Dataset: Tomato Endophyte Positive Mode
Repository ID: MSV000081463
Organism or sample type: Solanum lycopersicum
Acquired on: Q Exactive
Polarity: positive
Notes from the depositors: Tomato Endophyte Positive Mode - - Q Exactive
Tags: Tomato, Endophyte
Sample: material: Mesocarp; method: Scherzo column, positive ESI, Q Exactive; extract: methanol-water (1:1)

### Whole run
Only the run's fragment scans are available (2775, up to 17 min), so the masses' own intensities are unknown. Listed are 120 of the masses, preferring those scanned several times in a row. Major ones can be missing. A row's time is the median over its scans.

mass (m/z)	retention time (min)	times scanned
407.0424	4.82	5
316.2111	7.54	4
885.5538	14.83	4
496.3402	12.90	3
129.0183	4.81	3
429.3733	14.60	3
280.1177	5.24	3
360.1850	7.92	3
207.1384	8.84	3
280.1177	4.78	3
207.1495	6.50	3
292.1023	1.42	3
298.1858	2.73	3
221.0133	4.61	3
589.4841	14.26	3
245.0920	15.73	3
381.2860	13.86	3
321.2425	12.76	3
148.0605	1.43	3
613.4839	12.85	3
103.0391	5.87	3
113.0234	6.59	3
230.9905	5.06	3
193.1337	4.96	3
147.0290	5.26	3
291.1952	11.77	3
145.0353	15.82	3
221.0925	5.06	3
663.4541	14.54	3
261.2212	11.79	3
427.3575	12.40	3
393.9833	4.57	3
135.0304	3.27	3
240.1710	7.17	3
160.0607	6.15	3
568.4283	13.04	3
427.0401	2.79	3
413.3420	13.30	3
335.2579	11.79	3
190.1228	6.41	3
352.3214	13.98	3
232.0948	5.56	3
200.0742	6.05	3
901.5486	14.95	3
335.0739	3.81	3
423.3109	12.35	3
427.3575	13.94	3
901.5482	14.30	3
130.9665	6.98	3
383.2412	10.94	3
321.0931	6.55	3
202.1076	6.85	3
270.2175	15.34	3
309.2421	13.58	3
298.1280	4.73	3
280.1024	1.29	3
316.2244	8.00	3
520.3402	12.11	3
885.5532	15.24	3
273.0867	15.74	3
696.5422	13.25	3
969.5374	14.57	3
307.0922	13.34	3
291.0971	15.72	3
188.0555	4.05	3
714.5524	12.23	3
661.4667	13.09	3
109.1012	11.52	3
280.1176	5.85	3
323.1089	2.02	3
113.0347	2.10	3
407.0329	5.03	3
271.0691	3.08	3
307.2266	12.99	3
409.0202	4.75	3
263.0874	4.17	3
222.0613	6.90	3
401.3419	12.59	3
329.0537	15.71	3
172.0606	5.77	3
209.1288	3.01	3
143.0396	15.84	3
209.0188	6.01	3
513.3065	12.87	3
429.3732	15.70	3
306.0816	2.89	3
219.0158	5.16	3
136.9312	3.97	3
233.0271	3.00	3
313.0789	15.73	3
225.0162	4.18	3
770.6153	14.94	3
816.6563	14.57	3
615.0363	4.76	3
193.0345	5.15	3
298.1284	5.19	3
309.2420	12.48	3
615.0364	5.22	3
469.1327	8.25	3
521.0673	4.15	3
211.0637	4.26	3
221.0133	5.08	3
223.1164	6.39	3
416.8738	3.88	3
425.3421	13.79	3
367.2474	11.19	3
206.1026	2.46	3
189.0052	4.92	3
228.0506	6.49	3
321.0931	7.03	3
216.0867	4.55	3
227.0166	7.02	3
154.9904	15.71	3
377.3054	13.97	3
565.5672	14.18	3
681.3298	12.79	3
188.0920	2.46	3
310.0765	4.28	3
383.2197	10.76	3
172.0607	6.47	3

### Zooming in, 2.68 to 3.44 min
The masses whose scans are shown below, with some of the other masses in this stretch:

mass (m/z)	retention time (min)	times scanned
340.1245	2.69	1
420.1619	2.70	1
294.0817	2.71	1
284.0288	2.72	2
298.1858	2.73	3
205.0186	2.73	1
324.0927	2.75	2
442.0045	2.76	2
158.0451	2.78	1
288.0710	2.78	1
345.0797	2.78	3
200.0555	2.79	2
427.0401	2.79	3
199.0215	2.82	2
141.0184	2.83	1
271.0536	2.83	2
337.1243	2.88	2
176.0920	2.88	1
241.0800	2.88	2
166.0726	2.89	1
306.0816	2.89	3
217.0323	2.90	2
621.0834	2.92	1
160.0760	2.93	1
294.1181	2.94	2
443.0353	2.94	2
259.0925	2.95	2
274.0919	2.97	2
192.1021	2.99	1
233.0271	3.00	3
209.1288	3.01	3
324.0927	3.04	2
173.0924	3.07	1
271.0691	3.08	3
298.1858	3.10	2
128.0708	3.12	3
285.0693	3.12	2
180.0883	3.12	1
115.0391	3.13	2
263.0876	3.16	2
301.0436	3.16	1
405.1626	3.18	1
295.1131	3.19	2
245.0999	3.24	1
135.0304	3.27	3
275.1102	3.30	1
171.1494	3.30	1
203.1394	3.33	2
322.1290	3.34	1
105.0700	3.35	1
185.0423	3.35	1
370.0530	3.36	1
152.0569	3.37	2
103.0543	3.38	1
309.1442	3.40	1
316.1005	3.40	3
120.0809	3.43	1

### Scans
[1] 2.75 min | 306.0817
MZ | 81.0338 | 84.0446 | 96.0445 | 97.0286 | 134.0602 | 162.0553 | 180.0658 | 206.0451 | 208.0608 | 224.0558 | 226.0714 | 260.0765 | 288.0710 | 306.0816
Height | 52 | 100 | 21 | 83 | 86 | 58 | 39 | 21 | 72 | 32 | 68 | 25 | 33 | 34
Ion formula probably C10H13N5NaO5+. Another ion of the same compound would help confirm this. Confidence 0.66.
Fragment ions:
81.0338 C5H5O+
84.0446 C4H6NO+
96.0445 C5H6NO+
97.0286 C5H5O2+
134.0602 C8H8NO+
260.0765 C9H11N5NaO3+ (CH2O2 lost)
288.0710 C10H11N5NaO4+ (H2O lost)
306.0816 precursor

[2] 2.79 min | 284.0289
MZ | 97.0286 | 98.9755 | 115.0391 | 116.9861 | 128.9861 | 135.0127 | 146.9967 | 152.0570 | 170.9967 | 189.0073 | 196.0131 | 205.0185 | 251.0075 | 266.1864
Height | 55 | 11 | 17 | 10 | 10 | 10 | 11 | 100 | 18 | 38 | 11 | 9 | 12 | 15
By mass alone: 97.0286 C5H5O2+. No formula scored well. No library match.

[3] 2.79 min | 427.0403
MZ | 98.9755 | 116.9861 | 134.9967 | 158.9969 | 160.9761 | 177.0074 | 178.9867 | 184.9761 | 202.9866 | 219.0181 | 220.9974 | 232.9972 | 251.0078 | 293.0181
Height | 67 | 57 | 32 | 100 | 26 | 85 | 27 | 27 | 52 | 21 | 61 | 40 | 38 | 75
Precursor loses C6H8O6 to 251.0078. Formula candidates: C10H21O14P2+, score 0.65; C11H15N4O12S+, score 0.22. The first would be C10H20O14P2 as [M+H]+. If C10H21O14P2+: fragments: 293.0181 C6H15O9P2+, 251.0078 C4H13O8P2+, 232.9972 C4H11O7P2+, 220.9974 C3H11O7P2+, 219.0181 C4H13O6P2+, 202.9866 C3H9O6P2+, 184.9761 C3H7O5P2+, 178.9867 CH9O6P2+, 177.0074 C2H11O5P2+, 160.9761 CH7O5P2+, 158.9969 C2H9O4P2+, 116.9861 H7O3P2+. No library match.

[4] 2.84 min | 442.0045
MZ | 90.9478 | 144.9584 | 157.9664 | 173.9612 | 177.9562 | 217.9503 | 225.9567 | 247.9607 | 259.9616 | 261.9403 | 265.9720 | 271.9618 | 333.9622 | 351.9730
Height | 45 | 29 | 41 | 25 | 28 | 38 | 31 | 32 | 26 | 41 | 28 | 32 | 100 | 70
Likely inorganic or metal-containing ion. Confidence 0.80.

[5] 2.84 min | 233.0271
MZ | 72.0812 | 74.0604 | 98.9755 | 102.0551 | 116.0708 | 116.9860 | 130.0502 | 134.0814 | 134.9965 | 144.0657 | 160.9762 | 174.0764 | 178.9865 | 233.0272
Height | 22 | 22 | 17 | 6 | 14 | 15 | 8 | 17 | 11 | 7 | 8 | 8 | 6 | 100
Likely inorganic or metal-containing ion. A better scan would help confirm this. Confidence 0.78.

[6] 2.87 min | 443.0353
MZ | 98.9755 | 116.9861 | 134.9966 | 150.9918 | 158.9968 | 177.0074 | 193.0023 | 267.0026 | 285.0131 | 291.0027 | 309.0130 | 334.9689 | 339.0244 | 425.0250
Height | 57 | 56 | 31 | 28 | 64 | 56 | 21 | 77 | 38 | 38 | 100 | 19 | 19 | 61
Precursor loses H2O to 425.0250, C6H8O6 to 267.0026. Formula candidates: C11H15N4O13S+, score 0.20. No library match.

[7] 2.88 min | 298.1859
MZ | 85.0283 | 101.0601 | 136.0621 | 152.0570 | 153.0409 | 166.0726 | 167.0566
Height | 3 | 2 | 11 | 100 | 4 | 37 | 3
Ion formula probably C12H28NO7+. The call may need more than this one scan. Some main peaks are unassigned, so the spectrum may be mixed.

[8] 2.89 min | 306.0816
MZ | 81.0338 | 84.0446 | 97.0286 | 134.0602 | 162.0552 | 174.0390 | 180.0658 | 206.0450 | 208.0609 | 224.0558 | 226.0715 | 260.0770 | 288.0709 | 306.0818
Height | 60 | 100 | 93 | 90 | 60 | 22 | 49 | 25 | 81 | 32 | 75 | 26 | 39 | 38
Ion formula probably C10H13N5NaO5+. Another ion of the same compound would help confirm this. Confidence 0.65.
Fragment ions:
81.0338 C5H5O+
84.0446 C4H6NO+
97.0286 C5H5O2+
134.0602 C8H8NO+
174.0390 C5H5N5NaO+
260.0770 C9H11N5NaO3+ (CH2O2 lost)
288.0709 C10H11N5NaO4+ (H2O lost)
306.0818 precursor

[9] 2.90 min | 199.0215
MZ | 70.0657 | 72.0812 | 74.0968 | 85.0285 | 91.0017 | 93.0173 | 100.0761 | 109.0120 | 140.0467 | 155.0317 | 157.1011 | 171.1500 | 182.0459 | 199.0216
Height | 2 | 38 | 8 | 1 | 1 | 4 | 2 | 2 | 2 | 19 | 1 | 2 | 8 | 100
Likely formula C6H8O6 ([M+Na]+, ion C6H8NaO6+).

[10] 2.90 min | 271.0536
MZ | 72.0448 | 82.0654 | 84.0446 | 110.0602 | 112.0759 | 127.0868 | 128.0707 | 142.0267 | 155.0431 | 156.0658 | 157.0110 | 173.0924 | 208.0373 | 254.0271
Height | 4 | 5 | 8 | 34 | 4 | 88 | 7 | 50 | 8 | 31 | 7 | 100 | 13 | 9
Likely formula C8H12N2O7 ([M+Na]+, ion C8H12N2NaO7+). A better scan would help confirm this. Confidence 0.89.
Fragment ions:
72.0448 C3H6NO+
82.0654 C5H8N+
84.0446 C4H6NO+
110.0602 C6H8NO+
112.0759 C6H10NO+
128.0707 C6H10NO2+
155.0431 C4H8N2NaO3+
156.0658 C7H10NO3+
157.0110 C4H6NaO5+
254.0271 C8H9NNaO7+ (NH3 lost)
Possible structures for C8H12N2O7 [M+Na]+ (probability):
NC(=O)CC(NC(=O)COCC(=O)O)C(=O)O (in silico), p=0.07
NC(=O)CC(NC(=O)C(O)CC(=O)O)C(=O)O (in silico), p=0.04
none of these, p=0.89

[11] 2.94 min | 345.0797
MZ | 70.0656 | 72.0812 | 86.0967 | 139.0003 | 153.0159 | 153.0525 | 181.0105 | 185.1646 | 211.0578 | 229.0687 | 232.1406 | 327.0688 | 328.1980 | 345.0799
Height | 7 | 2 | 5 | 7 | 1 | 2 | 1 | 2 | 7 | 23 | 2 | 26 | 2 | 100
Precursor loses H2O to 327.0688. By mass alone: 86.0967 C5H12N+, 72.0812 C4H10N+, 70.0656 C4H8N+. No formula scored well. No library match.

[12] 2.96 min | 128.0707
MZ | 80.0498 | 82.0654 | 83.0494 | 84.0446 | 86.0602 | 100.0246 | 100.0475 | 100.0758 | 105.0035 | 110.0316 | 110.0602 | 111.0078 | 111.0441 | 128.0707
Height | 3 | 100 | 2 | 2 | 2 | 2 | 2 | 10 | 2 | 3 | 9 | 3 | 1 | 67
The ion is C6H10NO2+. Confidence 1.00.
Fragment ions:
82.0654 C5H8N+ (CH2O2 lost)
100.0758 C5H10NO+ (CO lost)
110.0602 C6H8NO+ (H2O lost)
128.0707 precursor

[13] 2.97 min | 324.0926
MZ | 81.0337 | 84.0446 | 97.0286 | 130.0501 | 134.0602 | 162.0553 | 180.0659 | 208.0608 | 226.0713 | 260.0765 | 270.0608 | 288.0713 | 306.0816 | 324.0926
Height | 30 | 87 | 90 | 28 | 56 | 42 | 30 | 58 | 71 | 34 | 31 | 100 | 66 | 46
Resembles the [M+H]+ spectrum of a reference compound (O=CC(NC(CCC(=O)O)C(=O)O)C(O)C(O)C(O)CO, m/z 310.1133); the precursor differs by +O -H2. 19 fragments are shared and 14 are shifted. Likely C11H17NO10, observed as [M+H]+. Treat the relationship as a lead only.
Fragment ions:
84.0446 C4H6NO+
97.0286 C5H5O2+
130.0501 C5H8NO3+
180.0659 C9H10NO3+
208.0608 C10H10NO4+
226.0713 C10H12NO5+
260.0765 C10H14NO7+ (CH2O2 + H2O lost)
270.0608 C11H12NO7+ (3 H2O lost)
288.0713 C11H14NO8+ (2 H2O lost)
306.0816 C11H16NO9+ (H2O lost)
324.0926 precursor

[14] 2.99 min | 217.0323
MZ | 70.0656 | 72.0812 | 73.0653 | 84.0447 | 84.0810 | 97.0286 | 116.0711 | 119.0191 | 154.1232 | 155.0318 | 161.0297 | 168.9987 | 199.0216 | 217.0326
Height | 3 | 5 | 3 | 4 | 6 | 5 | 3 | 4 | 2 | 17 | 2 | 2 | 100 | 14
Likely formula C6H10O7 ([M+Na]+, ion C6H10NaO7+). Confidence 0.97.
Fragment ions:
97.0286 C5H5O2+
155.0318 C5H8NaO4+ (CH2O3 lost)
199.0216 C6H8NaO6+ (H2O lost)
217.0326 precursor
Possible structures for C6H10O7 [M+Na]+ (probability):
2,3,4,5-tetrahydroxy-6-oxohexanoic acid, O=CC(O)C(O)C(O)C(O)C(=O)O, p=0.22
Glucuronic acid, O=C(O)C1OC(O)C(O)C(O)C1O, p=0.06
2,3,4-trihydroxy-5-(hydroxymethyl)oxolane-2-carboxylic acid, O=C(O)C1(O)OC(CO)C(O)C1O, p=0.04
none of these, p=0.68

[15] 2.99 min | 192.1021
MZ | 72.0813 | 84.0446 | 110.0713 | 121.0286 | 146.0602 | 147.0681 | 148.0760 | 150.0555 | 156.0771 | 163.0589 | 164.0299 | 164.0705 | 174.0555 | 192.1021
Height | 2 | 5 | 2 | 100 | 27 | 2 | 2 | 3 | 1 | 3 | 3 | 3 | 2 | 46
The ion is C11H14NO2+. Confidence 0.99.
Fragment ions:
84.0446 C4H6NO+
121.0286 C7H5O2+ (C4H9N lost)
146.0602 C9H8NO+ (C2H6O lost)
192.1021 precursor

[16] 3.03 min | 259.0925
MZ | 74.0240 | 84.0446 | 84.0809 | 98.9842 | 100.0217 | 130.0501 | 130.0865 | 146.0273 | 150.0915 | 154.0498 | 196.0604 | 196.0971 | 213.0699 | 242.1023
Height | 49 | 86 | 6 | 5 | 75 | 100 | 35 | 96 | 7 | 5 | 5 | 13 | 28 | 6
The ion is C10H15N2O6+. A better scan would help confirm this. Confidence 0.98.
Fragment ions:
74.0240 C2H4NO2+
84.0446 C4H6NO+
84.0809 C5H10N+
130.0501 C5H8NO3+
130.0865 C6H12NO2+
150.0915 C9H12NO+
154.0498 C7H8NO3+
196.0604 C9H10NO4+ (CH5NO2 lost)

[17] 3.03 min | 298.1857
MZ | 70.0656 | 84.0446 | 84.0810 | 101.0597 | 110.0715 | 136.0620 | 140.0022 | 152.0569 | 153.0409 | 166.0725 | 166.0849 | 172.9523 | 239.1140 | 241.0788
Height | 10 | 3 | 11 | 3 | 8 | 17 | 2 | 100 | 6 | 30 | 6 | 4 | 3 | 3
By mass alone: 136.0620 C5H6N5+, 110.0715 C5H8N3+, 84.0810 C5H10N+, 70.0656 C4H8N+. No formula scored well. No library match.

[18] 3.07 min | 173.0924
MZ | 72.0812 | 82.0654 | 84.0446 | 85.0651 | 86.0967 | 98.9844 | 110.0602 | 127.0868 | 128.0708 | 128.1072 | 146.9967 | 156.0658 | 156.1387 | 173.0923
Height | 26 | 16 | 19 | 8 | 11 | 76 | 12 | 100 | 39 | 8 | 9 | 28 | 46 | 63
The ion is C7H13N2O3+. Confidence 0.97.
Fragment ions:
72.0812 C4H10N+
82.0654 C5H8N+ (C2H5NO3 lost)
84.0446 C4H6NO+ (C3H7NO2 lost)
85.0651 C5H9O+ (C2H4N2O2 lost)
86.0967 C5H12N+ (C2HNO3 lost)
110.0602 C6H8NO+ (CH5NO2 lost)
127.0868 C6H11N2O+ (CH2O2 lost)
128.0708 C6H10NO2+ (CH3NO lost)
156.0658 C7H10NO3+ (NH3 lost)
173.0923 precursor

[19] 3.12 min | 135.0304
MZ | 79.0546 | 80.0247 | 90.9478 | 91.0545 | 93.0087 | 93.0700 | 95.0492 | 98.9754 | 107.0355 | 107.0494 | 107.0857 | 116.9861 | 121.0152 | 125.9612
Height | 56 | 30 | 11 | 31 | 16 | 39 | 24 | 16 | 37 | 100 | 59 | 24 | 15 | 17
The ion is C5H3N4O+. A better scan would help confirm this. Some main peaks are unassigned, so the spectrum may be mixed.

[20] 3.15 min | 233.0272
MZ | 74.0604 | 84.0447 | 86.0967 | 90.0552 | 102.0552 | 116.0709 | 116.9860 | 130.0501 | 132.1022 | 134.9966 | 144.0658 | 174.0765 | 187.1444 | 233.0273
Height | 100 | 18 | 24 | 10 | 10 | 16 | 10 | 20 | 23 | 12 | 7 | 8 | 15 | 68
No formula scored well. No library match.

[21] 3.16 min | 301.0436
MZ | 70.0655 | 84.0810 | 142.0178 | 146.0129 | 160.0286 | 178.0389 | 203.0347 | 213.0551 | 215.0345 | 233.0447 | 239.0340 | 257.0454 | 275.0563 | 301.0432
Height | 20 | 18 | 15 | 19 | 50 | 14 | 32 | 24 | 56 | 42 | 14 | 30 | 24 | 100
The ion is C9H14KN2O7+. Another ion of the same compound would help confirm this.

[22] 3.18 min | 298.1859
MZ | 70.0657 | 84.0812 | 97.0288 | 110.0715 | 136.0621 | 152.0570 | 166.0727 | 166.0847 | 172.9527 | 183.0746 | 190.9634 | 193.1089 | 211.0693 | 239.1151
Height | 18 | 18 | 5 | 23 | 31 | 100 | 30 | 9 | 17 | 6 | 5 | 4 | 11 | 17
By mass alone: 110.0715 C5H8N3+, 84.0812 C5H10N+, 70.0657 C4H8N+. No formula scored well. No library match.

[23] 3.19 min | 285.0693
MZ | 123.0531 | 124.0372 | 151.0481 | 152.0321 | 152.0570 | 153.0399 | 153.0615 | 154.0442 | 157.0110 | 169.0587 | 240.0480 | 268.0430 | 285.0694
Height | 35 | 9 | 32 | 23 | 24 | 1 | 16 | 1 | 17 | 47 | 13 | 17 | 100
Ion formula probably C9H14N2NaO7+. Confidence 0.70.
Fragment ions:
123.0531 C4H8N2NaO+
124.0372 C4H7NNaO2+
151.0481 C5H8N2NaO2+
152.0321 C5H7NNaO3+
157.0110 C4H6NaO5+
169.0587 C5H10N2NaO3+
240.0480 C8H11NNaO6+ (CH3NO lost)
268.0430 C9H11NNaO7+ (NH3 lost)
285.0694 precursor
Possible structures for C9H14N2O7 [M+Na]+ (probability):
NC(=O)CCC(NC(=O)C(O)CC(=O)O)C(=O)O (in silico), p=0.07
NC(=O)CCC(NC(=O)CC(O)C(=O)O)C(=O)O (in silico), p=0.03
none of these, p=0.90

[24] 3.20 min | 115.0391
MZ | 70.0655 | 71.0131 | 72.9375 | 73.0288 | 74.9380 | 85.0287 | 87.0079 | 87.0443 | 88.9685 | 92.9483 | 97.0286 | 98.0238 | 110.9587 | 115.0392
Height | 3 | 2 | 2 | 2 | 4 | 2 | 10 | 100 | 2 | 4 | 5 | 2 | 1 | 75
Likely formula C5H6O3 ([M+H]+, ion C5H7O3+). Confidence 0.89.
Fragment ions:
87.0079 C3H3O3+ (C2H4 lost)
87.0443 C4H7O2+ (CO lost)
97.0286 C5H5O2+ (H2O lost)
115.0392 precursor
Possible structures for C5H6O3 [M+H]+ (probability):
2,3-dihydro-1,4-dioxepin-5-one, O=C1C=COCCO1, p=0.10
2H-pyran-4,5-diol, OC1=CCOC=C1O, p=0.03
none of these, p=0.87

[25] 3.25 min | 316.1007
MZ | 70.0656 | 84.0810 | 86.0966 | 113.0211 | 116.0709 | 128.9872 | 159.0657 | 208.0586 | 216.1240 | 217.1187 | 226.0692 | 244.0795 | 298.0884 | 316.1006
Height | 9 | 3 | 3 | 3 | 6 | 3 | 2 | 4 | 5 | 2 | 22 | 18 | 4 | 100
[M+Na]+ of C11H19NO8; probably N-Acetylmuramic Acid, CC(=O)NC1C(O)OC(CO)C(O)C1OC(C)C(=O)O or a near isomer. Confidence 0.80.
Fragment ions:
70.0656 C4H8N+
84.0810 C5H10N+
86.0966 C5H12N+
113.0211 C3H6NaO3+
116.0709 C5H10NO2+
159.0657 C7H11O4+
208.0586 C8H11NNaO4+
226.0692 C8H13NNaO5+ (C3H6O3 lost)
244.0795 C8H15NNaO6+ (C3H4O2 lost)
316.1006 precursor
Possible structures for C11H19NO8 [M+Na]+ (probability):
N-Acetylmuramic Acid, CC(=O)NC1C(O)OC(CO)C(O)C1OC(C)C(=O)O, p=0.61
CC(=O)NC1C(O)OC(CO)C(O)C1OC(=O)C(C)O, p=0.04
2-Acetamido-4-O-(1-carboxyethyl)-2-deoxyglucose, CC(=O)NC1C(O)OC(CO)C(OC(C)C(=O)O)C1O, p=0.04
none of these, p=0.31

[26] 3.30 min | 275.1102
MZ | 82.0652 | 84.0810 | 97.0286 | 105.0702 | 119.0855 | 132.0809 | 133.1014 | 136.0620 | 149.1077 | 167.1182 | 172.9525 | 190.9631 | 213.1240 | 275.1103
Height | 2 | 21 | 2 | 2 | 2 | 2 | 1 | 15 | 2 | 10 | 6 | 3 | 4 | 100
By mass alone: 167.1182 C9H15N2O+, 149.1077 C9H13N2+, 136.0620 C5H6N5+, 133.1014 C10H13+, 119.0855 C9H11+, 105.0702 C8H9+, 97.0286 C5H5O2+, 84.0810 C5H10N+, 82.0652 C5H8N+. No formula scored well. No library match.

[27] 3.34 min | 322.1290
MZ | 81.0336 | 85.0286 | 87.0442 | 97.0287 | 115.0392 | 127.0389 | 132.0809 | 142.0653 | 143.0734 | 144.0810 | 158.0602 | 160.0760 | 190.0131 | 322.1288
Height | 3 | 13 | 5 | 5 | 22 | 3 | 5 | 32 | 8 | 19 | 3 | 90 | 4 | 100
Likely formula C16H19NO6 ([M+H]+, ion C16H20NO6+). Confidence 0.85.
Fragment ions:
85.0286 C4H5O2+
87.0442 C4H7O2+
97.0287 C5H5O2+
115.0392 C5H7O3+
132.0809 C9H10N+
142.0653 C10H8N+
144.0810 C10H10N+
160.0760 C10H10NO+
322.1288 precursor

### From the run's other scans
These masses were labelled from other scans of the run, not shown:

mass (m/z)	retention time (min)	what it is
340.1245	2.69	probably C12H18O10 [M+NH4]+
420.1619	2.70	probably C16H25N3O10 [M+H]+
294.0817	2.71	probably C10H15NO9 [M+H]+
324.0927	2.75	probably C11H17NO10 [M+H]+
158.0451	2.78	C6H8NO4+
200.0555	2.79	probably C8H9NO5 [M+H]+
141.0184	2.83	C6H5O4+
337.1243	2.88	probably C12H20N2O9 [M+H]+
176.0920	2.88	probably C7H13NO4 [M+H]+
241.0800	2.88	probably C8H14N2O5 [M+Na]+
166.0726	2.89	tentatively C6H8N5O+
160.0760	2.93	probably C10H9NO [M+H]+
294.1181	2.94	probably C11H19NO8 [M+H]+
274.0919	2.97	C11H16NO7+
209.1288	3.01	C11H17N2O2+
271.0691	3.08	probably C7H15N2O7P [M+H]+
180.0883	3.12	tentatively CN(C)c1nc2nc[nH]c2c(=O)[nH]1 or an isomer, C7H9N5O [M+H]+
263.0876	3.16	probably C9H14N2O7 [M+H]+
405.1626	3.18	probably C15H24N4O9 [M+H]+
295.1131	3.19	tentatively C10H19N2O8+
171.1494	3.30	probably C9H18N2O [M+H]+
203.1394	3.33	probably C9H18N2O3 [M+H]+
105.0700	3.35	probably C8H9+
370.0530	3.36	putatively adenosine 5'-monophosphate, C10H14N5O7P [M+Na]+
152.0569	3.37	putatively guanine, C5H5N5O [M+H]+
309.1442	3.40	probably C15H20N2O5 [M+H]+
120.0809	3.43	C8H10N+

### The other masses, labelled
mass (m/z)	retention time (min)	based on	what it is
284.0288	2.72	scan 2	unknown
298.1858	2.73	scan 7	tentatively C12H28NO7+ (the spectrum may be mixed)
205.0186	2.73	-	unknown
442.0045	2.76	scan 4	probably an inorganic or metal-containing ion
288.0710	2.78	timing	probably [M+H-2H2O]+ of the molecule that gives 324.0927 (C11H17NO10)
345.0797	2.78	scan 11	unknown
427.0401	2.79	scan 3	unknown
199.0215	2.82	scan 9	probably C6H8O6 [M+Na]+
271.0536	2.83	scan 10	probably C8H12N2O7 [M+Na]+
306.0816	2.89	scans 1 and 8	tentatively C10H13N5NaO5+
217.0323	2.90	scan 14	probably C6H10O7 [M+Na]+
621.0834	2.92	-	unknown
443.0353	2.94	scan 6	unknown
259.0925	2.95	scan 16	probably C10H15N2O6+
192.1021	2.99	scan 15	C11H14NO2+
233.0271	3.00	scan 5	probably an inorganic or metal-containing ion
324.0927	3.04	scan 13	probably C11H17NO10 [M+H]+
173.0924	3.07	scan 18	C7H13N2O3+
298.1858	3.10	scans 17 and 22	unknown
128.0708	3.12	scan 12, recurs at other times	C6H10NO2+ (perhaps background, or a peak's tail)
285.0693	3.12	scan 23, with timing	probably [M+Na]+ of the molecule that gives 263.0876 (C9H14N2O7)
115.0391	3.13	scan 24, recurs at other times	probably C5H6O3 [M+H]+ (perhaps background, or a peak's tail)
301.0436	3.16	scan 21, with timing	probably [M+K]+ of the molecule that gives 263.0876 (C9H14N2O7)
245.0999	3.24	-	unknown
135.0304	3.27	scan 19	probably C5H3N4O+ (the spectrum may be mixed)
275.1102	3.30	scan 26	unknown
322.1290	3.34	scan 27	probably C16H19NO6 [M+H]+
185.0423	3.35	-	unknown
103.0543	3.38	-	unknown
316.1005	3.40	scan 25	likely N-Acetylmuramic Acid or an isomer, C11H19NO8 [M+Na]+

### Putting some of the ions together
- At 2.75 min, 2 masses probably come from one molecule, C11H17NO10: 324.0927 [M+H]+ and 288.0710 [M+H-2H2O]+.
- At 3.16 min, 3 masses probably come from one molecule, C9H14N2O7: 263.0876 [M+H]+, 285.0693 [M+Na]+ and 301.0436 [M+K]+.